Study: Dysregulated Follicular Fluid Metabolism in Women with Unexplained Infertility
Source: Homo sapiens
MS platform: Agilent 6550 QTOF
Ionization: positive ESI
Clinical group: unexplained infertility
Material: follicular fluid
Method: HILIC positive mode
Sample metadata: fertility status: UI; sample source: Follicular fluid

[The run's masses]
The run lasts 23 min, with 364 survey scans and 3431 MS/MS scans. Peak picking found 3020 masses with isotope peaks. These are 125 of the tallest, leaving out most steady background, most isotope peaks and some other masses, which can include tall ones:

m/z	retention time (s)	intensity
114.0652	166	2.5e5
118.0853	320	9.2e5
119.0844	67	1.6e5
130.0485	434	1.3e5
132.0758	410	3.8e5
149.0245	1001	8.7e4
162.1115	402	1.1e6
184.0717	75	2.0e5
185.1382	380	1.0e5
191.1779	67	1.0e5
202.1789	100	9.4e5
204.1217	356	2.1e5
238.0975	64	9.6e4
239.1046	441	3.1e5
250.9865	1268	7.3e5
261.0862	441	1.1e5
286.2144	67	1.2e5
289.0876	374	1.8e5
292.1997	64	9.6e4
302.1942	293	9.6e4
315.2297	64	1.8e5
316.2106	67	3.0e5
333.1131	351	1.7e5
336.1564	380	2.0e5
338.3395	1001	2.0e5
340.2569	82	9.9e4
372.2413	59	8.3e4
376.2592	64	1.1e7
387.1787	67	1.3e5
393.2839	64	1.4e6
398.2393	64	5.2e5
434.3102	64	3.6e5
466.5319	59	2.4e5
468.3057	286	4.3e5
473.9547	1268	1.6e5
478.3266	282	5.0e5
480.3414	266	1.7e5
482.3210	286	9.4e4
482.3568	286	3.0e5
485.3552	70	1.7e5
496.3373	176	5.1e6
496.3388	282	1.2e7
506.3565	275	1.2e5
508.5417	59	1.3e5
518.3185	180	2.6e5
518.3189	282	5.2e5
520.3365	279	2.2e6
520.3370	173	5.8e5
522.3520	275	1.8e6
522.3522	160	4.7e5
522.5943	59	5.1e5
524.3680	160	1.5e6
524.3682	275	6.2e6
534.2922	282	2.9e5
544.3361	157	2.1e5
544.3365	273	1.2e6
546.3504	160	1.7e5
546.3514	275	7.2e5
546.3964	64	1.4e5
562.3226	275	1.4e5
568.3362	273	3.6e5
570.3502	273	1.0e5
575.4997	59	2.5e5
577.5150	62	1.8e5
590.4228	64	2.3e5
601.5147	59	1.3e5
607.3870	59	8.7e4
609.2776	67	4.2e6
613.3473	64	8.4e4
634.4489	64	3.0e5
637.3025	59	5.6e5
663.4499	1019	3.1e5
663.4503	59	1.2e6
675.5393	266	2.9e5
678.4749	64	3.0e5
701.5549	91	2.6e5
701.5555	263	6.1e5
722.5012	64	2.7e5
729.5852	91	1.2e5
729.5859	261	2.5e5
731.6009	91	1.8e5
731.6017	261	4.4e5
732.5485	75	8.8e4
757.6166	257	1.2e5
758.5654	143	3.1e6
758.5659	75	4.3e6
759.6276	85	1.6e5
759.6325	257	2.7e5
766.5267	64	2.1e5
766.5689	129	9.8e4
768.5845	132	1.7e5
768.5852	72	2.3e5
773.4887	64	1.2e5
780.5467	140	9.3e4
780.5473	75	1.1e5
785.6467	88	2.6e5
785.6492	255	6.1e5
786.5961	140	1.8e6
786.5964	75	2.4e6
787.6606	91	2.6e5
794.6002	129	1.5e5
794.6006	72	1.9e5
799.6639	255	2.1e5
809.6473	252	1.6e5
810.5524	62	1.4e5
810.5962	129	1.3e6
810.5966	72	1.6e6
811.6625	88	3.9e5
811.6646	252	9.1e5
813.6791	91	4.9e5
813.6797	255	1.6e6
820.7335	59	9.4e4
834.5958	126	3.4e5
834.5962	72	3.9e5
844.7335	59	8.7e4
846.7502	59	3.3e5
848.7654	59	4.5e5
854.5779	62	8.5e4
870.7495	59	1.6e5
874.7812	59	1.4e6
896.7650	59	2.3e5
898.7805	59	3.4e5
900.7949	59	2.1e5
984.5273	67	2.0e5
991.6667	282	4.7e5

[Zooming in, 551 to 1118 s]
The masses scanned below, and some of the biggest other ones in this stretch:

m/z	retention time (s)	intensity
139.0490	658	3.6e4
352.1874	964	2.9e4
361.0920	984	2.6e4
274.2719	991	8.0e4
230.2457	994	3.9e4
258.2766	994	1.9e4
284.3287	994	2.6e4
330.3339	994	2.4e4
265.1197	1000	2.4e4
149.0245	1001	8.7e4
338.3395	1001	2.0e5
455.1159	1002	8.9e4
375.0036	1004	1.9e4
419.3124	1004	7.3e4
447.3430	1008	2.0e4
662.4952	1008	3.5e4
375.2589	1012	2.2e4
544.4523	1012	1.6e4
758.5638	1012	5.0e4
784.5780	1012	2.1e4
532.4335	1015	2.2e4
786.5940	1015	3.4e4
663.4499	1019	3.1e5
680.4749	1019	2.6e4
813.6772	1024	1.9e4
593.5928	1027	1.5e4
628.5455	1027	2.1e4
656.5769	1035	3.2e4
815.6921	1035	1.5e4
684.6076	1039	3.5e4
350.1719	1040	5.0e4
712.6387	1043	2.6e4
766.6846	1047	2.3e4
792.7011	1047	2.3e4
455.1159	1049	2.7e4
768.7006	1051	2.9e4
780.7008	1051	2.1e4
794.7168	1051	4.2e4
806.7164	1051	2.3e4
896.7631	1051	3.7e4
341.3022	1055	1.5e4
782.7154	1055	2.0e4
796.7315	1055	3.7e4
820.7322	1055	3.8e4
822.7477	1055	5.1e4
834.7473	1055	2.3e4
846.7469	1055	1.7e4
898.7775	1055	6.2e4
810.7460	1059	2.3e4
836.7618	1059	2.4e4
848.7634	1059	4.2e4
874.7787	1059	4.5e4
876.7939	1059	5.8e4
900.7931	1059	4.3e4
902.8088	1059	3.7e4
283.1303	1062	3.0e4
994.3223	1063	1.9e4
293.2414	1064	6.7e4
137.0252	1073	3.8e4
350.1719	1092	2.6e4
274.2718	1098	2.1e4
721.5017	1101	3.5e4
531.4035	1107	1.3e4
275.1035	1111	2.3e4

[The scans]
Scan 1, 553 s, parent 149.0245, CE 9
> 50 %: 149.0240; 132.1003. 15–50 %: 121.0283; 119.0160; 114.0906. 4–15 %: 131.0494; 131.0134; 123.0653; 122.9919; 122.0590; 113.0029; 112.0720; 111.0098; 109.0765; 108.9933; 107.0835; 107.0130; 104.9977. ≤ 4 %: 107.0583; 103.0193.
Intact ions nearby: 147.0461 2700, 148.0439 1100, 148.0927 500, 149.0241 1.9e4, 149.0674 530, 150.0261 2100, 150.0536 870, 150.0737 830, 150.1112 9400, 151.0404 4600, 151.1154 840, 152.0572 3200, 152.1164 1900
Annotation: Neutral losses: H2O to 131.0134, CO to 121.0283, 2 H2O to 113.0029, C2H2O to 107.0130.

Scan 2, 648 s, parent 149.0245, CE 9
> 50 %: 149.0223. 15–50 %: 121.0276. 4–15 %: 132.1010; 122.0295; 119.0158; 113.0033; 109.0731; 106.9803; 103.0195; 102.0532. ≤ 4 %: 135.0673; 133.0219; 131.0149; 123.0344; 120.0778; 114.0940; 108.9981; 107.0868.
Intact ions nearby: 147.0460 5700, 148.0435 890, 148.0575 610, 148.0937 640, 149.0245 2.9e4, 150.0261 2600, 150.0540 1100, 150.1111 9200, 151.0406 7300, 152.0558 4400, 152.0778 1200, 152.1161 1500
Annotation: Neutral losses: H2O to 131.0149, 2 H2O to 113.0033, CH2O2 to 103.0195.

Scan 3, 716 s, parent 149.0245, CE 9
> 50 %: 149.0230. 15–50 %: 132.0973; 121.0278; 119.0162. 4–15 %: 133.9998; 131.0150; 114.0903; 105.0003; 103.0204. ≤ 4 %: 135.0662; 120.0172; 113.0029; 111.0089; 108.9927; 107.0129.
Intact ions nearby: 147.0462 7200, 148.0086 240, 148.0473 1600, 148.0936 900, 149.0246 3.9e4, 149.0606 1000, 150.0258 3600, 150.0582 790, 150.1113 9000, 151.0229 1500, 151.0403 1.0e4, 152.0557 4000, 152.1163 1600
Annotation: Neutral losses: 2 H2O to 113.0029.

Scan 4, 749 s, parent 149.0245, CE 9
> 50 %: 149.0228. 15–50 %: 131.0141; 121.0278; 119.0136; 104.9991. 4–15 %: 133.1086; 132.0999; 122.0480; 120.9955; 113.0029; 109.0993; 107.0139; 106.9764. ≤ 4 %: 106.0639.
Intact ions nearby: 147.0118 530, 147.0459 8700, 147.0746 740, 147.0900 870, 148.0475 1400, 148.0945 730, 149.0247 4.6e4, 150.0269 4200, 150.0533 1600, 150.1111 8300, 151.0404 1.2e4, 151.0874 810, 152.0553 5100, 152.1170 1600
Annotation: Neutral losses: H2O to 131.0141, CH2O to 119.0136, C2H2O to 107.0139, C3H6 to 106.9764.

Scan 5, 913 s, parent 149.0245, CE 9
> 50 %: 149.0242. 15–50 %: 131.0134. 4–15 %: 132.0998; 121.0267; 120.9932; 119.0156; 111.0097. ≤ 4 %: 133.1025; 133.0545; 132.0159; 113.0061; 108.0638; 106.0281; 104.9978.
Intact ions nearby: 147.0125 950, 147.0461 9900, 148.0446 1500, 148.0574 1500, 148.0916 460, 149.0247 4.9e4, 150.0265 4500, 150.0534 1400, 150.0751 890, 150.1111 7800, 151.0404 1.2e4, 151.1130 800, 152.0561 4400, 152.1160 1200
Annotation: Neutral losses: H2O to 131.0134, C2H4 to 120.9932.

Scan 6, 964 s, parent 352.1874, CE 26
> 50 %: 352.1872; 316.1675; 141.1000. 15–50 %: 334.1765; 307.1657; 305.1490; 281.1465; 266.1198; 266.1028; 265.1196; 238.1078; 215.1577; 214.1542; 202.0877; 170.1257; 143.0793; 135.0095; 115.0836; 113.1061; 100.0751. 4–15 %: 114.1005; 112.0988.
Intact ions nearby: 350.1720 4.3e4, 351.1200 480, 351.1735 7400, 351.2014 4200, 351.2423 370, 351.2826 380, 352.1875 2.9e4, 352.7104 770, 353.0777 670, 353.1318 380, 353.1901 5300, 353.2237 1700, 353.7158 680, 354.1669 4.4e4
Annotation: Neutral losses: H2O to 334.1765, CH3NO to 307.1657. Fragments with one fitting formula: 113.1061 C6H13N2+, 100.0751 C5H10NO+.

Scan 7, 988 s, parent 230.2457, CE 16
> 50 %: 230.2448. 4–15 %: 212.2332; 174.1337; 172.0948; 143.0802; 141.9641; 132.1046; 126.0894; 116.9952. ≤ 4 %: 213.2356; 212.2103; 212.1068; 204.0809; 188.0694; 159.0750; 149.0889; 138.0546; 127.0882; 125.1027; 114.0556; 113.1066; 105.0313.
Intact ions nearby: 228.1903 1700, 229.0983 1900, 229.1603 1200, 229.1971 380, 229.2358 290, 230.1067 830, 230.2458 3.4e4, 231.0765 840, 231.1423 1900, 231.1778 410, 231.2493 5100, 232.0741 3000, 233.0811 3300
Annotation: Best ion formula, uncertain: C14H32NO+. May be an in-source fragment.

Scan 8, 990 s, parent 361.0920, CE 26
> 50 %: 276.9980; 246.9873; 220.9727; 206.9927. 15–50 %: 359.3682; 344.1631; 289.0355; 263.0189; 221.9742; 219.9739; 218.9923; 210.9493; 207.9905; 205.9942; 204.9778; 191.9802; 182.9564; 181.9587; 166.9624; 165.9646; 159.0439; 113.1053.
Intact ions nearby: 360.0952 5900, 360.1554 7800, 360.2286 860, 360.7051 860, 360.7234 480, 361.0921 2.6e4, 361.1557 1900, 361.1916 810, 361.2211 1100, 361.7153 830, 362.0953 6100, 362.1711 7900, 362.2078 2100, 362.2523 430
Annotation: No confident match or formula.

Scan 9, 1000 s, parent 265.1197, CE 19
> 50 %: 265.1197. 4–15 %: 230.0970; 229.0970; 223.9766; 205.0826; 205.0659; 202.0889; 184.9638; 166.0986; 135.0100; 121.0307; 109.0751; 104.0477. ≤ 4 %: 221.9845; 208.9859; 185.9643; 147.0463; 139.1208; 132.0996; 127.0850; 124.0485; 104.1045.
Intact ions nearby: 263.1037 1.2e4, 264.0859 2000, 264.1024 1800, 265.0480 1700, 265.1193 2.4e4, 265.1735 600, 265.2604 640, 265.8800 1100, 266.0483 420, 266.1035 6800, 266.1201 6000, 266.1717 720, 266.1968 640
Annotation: Best ion formula, uncertain: C10H21N2O4S+. Another ion of the same compound would help confirm this.

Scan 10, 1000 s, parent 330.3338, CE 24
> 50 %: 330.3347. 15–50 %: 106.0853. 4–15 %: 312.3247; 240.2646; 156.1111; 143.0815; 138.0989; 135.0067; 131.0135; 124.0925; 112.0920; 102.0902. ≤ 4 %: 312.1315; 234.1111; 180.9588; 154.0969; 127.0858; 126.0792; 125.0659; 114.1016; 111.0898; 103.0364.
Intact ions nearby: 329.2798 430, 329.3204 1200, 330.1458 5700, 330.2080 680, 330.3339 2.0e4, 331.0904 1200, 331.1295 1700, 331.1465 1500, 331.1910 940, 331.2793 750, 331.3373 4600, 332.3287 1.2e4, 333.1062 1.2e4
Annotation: Best ion formula, uncertain: C20H44NO2+.

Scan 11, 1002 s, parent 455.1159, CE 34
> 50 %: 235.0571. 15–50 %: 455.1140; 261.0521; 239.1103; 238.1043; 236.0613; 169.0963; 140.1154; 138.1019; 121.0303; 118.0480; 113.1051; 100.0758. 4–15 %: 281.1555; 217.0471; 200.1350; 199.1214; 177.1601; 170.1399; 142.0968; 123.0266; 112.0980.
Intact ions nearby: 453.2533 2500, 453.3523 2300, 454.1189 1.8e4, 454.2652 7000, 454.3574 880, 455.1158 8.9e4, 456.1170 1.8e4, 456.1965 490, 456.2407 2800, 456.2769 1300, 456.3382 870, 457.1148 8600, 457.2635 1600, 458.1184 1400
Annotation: No confident match or formula.

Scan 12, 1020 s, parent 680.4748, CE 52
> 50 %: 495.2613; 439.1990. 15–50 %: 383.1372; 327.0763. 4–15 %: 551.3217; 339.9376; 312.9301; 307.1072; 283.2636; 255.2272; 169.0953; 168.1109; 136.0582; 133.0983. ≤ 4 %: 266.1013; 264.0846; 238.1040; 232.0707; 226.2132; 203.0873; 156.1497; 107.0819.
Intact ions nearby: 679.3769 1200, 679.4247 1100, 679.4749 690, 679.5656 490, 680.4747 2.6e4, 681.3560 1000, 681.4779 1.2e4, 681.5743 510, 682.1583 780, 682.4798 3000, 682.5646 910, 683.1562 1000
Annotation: The ion is C42H67NO4P+. Another ion of the same compound would help confirm this.
Peak formulas, by exact mass: 307.1072 = C16H20O4P+; 383.1372 = C22H24O4P+; 439.1990 = C26H32O4P+; 495.2613 = C30H40O4P+ (loss of C12H27N); 551.3217 = C34H48O4P+ (loss of C8H19N)

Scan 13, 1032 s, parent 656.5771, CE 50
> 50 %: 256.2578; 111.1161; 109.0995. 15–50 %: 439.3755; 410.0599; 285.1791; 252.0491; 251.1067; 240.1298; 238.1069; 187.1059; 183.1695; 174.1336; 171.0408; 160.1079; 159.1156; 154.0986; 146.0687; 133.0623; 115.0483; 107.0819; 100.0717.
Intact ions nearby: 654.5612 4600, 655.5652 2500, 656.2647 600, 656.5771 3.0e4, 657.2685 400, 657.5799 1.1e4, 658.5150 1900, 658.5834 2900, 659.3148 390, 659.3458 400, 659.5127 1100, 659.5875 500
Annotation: Level 3: TG 36:0 | C39H74O6 | [M+NH4]+.
Peak formulas, by exact mass: 109.0995 = C8H13+; 111.1161 = C8H15+; 159.1156 = C12H15+

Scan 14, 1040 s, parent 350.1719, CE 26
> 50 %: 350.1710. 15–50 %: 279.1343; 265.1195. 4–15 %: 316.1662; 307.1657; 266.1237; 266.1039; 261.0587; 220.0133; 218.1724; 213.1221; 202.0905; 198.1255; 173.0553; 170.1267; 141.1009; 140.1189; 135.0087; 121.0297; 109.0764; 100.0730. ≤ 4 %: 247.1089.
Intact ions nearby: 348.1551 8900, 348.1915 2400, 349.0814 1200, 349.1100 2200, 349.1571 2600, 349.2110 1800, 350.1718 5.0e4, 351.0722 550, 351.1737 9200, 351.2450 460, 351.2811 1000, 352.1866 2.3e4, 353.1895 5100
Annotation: Fragments with one fitting formula: 170.1267 C8H16N3O+, 141.1009 C7H13N2O+. Ranked ion formulas (unconfirmed): C14H28N3O5S+ 0.23.

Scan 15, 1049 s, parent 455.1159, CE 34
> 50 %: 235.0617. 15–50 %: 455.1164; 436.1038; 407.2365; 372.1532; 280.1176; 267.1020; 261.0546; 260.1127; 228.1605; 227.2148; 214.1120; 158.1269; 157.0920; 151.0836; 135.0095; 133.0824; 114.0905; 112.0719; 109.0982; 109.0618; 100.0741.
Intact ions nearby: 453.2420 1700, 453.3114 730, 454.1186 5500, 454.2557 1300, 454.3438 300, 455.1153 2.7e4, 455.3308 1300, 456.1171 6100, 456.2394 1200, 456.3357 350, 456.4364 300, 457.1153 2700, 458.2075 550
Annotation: Fragments with one fitting formula: 158.1269 C7H16N3O+, 114.0905 C6H12NO+.

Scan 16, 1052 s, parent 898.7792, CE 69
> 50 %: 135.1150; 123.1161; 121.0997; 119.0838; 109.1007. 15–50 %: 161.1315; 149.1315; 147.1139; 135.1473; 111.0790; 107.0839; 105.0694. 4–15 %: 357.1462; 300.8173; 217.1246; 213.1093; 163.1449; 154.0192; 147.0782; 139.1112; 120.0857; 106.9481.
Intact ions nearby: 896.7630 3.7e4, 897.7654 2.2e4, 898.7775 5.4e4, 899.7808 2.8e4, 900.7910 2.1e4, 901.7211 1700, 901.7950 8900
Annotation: Ion C57H104NO6+, likely [M+NH4]+ of C57H100O6; structure open. Likely class: Glycerolipids.
Peak formulas, by exact mass: 105.0694 = C8H9+; 107.0839 = C8H11+; 109.1007 = C8H13+; 111.0790 = C7H11O+; 119.0838 = C9H11+; 121.0997 = C9H13+; 123.1161 = C9H15+; 135.1150 = C10H15+; 139.1112 = C9H15O+; 147.0782 = C10H11O+; 149.1315 = C11H17+; 161.1315 = C12H17+; 213.1093 = C11H17O4+

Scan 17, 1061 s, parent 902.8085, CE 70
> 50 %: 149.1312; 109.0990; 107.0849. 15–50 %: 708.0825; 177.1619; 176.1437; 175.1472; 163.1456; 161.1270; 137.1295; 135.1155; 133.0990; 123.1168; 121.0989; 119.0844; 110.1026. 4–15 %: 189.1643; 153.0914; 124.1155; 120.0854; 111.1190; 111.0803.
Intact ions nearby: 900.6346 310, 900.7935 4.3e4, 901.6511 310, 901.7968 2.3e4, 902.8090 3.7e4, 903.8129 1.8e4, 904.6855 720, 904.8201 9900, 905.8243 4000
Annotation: The ion is C57H108NO6+. This scan alone may not settle the call.

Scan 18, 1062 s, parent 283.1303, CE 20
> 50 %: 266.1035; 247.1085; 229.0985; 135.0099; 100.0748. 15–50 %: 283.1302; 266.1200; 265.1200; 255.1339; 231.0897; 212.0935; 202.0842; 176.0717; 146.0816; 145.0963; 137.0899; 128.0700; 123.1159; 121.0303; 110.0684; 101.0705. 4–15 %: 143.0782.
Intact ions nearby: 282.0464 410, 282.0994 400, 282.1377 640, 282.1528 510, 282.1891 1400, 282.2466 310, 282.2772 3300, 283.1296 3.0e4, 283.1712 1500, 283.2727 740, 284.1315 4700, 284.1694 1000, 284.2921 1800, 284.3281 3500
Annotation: Ion C10H23N2O5S+, likely [M+H]+ of C10H22N2O5S; structure open.
Peak formulas, by exact mass: 100.0748 = C5H10NO+ (loss of C5H13NO4S); 101.0705 = C4H9N2O+ (loss of C6H14O4S); 121.0303 = C4H9O2S+ (loss of C6H14N2O3); 123.1159 = C9H15+; 128.0700 = C6H10NO2+; 135.0099 = C4H7O3S+ (loss of C6H16N2O2); 137.0899 = C4H13N2O3+ (loss of C6H10O2S); 145.0963 = C6H13N2O2+ (loss of C4H10O3S); 146.0816 = C9H10N2+•; 176.0717 = C7H14NO2S+ (loss of C3H9NO3); 212.0935 = C7H18NO4S+ (loss of C3H5NO); 229.0985 = C10H17N2O2S+ (loss of 3 H2O); 247.1085 = C10H19N2O3S+ (loss of 2 H2O); 255.1339 = C9H23N2O4S+ (loss of CO); 265.1200 = C10H21N2O4S+ (loss of H2O); 266.1035 = C10H20NO5S+ (loss of NH3); 283.1302 = C10H23N2O5S+ (precursor)

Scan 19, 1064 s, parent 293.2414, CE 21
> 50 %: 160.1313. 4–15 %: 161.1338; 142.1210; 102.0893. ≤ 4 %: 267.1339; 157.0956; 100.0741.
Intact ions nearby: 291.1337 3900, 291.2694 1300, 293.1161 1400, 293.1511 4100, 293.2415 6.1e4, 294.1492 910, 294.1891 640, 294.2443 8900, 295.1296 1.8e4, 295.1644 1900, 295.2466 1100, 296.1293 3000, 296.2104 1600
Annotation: Edetol, CC(O)CN(CCN(CC(C)O)CC(C)O)CC(C)O or a close isomer (C14H32N2O4, [M+H]+). Likely class: Organonitrogen compounds.
Ranked candidates for C14H32N2O4 [M+H]+: Edetol, CC(O)CN(CCN(CC(C)O)CC(C)O)CC(C)O (0.47); other (0.53)
Peak formulas, by exact mass: 142.1210 = C8H16NO+; 160.1313 = C8H18NO2+ (loss of C6H15NO2)

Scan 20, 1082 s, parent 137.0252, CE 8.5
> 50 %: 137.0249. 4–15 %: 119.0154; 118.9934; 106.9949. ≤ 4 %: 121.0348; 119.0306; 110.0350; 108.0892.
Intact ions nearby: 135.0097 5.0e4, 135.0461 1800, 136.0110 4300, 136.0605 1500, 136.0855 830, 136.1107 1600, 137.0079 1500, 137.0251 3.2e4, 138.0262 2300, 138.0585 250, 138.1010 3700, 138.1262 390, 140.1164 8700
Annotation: Best ion formula, uncertain: C4H9O3S+. This scan alone may not settle the call.

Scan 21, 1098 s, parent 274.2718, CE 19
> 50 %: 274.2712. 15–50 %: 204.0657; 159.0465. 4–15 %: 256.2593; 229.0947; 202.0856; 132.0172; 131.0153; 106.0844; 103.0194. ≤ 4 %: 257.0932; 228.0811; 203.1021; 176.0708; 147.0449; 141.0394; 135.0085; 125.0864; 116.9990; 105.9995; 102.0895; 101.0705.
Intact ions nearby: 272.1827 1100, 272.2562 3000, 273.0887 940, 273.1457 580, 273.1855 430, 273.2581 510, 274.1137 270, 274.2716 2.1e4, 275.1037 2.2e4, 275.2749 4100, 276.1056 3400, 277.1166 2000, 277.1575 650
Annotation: Ion C16H36NO2+, likely [M+H]+ of C16H35NO2; structure open.

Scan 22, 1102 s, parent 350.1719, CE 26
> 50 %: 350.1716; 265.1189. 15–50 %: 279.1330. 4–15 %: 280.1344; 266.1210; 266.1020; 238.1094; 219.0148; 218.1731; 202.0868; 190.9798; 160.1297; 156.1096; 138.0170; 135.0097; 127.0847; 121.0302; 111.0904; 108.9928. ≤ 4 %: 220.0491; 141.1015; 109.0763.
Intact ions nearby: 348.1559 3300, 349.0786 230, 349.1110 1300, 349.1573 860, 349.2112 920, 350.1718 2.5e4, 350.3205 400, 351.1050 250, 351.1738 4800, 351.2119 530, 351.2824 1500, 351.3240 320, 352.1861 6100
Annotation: Fragments with one fitting formula: 138.0170 C6H4NO3+, 111.0904 C6H11N2+.

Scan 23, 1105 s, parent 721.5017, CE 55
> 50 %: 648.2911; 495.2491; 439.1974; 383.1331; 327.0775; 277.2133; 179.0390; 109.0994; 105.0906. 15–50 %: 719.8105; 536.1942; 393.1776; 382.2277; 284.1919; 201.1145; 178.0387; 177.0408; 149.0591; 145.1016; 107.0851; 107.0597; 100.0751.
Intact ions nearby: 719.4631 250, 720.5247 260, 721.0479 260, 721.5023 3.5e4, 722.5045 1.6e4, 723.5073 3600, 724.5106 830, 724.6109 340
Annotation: Fragments with one fitting formula: 107.0597 C6H7N2+, 100.0751 C5H10NO+.

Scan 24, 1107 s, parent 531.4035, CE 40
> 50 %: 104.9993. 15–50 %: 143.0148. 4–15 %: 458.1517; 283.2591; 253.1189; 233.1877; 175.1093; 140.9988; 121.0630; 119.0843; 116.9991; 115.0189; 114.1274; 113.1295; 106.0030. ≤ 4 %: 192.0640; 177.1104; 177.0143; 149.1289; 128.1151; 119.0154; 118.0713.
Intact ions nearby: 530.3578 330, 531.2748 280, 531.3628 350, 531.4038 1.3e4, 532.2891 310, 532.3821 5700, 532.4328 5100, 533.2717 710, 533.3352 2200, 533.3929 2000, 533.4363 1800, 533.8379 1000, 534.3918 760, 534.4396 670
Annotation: Fragments with one fitting formula: 119.0843 C9H11+. Ranked ion formulas (unconfirmed): C30H59O5S+ 0.12.

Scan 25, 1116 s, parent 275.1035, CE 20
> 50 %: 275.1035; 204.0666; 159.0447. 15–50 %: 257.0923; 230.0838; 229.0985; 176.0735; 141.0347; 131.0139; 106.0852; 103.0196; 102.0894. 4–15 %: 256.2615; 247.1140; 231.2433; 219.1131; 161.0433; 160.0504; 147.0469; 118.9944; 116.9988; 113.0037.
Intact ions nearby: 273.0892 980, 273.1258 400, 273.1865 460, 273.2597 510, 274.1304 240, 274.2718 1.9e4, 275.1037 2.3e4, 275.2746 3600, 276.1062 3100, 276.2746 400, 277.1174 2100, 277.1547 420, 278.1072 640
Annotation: Neutral losses: H2O to 257.0923, CH2O2 to 229.0985. Fragments with one fitting formula: 106.0852 C4H12NO2+.

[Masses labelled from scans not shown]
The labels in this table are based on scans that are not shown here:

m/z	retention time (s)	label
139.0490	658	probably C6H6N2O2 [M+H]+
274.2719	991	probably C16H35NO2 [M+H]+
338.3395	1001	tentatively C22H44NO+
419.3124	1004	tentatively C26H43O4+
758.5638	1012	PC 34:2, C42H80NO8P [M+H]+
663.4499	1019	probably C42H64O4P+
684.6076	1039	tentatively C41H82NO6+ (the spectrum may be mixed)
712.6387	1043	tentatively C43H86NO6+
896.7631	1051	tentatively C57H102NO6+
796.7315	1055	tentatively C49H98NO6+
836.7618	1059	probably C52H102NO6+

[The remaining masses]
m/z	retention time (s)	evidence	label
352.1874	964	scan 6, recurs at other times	unassigned (perhaps background, or a peak's tail)
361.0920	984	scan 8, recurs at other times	unassigned (perhaps background, or a peak's tail)
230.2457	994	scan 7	tentatively C14H32NO+
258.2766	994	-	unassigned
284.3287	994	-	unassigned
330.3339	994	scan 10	tentatively C20H44NO2+
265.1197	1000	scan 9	tentatively C10H21N2O4S+
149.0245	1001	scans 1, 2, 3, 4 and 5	unassigned
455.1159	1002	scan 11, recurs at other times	unassigned (perhaps background, or a peak's tail)
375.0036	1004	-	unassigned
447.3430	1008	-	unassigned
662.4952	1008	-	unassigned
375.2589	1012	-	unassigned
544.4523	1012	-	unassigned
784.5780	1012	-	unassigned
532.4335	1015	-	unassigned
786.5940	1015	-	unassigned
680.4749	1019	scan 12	probably C42H67NO4P+
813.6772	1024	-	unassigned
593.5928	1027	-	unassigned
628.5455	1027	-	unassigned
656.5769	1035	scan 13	TG 36:0, C39H74O6 [M+NH4]+
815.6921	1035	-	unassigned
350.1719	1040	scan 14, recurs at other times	unassigned (perhaps background, or a peak's tail)
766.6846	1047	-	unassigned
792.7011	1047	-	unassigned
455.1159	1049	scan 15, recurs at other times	unassigned (perhaps background, or a peak's tail)
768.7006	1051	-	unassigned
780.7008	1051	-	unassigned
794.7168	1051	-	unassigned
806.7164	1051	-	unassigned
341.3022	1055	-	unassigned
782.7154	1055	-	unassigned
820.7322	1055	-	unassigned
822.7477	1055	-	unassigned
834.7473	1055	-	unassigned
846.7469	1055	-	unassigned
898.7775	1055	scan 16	probably C57H100O6 [M+NH4]+
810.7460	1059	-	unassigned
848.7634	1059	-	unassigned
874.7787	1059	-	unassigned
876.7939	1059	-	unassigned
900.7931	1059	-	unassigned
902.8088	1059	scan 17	probably C57H108NO6+
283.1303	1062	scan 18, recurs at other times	probably C10H22N2O5S [M+H]+ (perhaps background, or a peak's tail)
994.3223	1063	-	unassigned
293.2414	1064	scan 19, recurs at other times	Edetol or an isomer, C14H32N2O4 [M+H]+, usually a lab contaminant (perhaps background, or a peak's tail)
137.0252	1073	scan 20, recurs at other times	tentatively C4H9O3S+ (perhaps background, or a peak's tail)
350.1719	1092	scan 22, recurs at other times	unassigned (perhaps background, or a peak's tail)
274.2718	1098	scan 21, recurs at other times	probably C16H35NO2 [M+H]+ (perhaps background, or a peak's tail)
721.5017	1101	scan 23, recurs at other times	unassigned (perhaps background, or a peak's tail)
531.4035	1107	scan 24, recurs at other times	unassigned (perhaps background, or a peak's tail)
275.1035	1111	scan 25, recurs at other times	unassigned (perhaps background, or a peak's tail)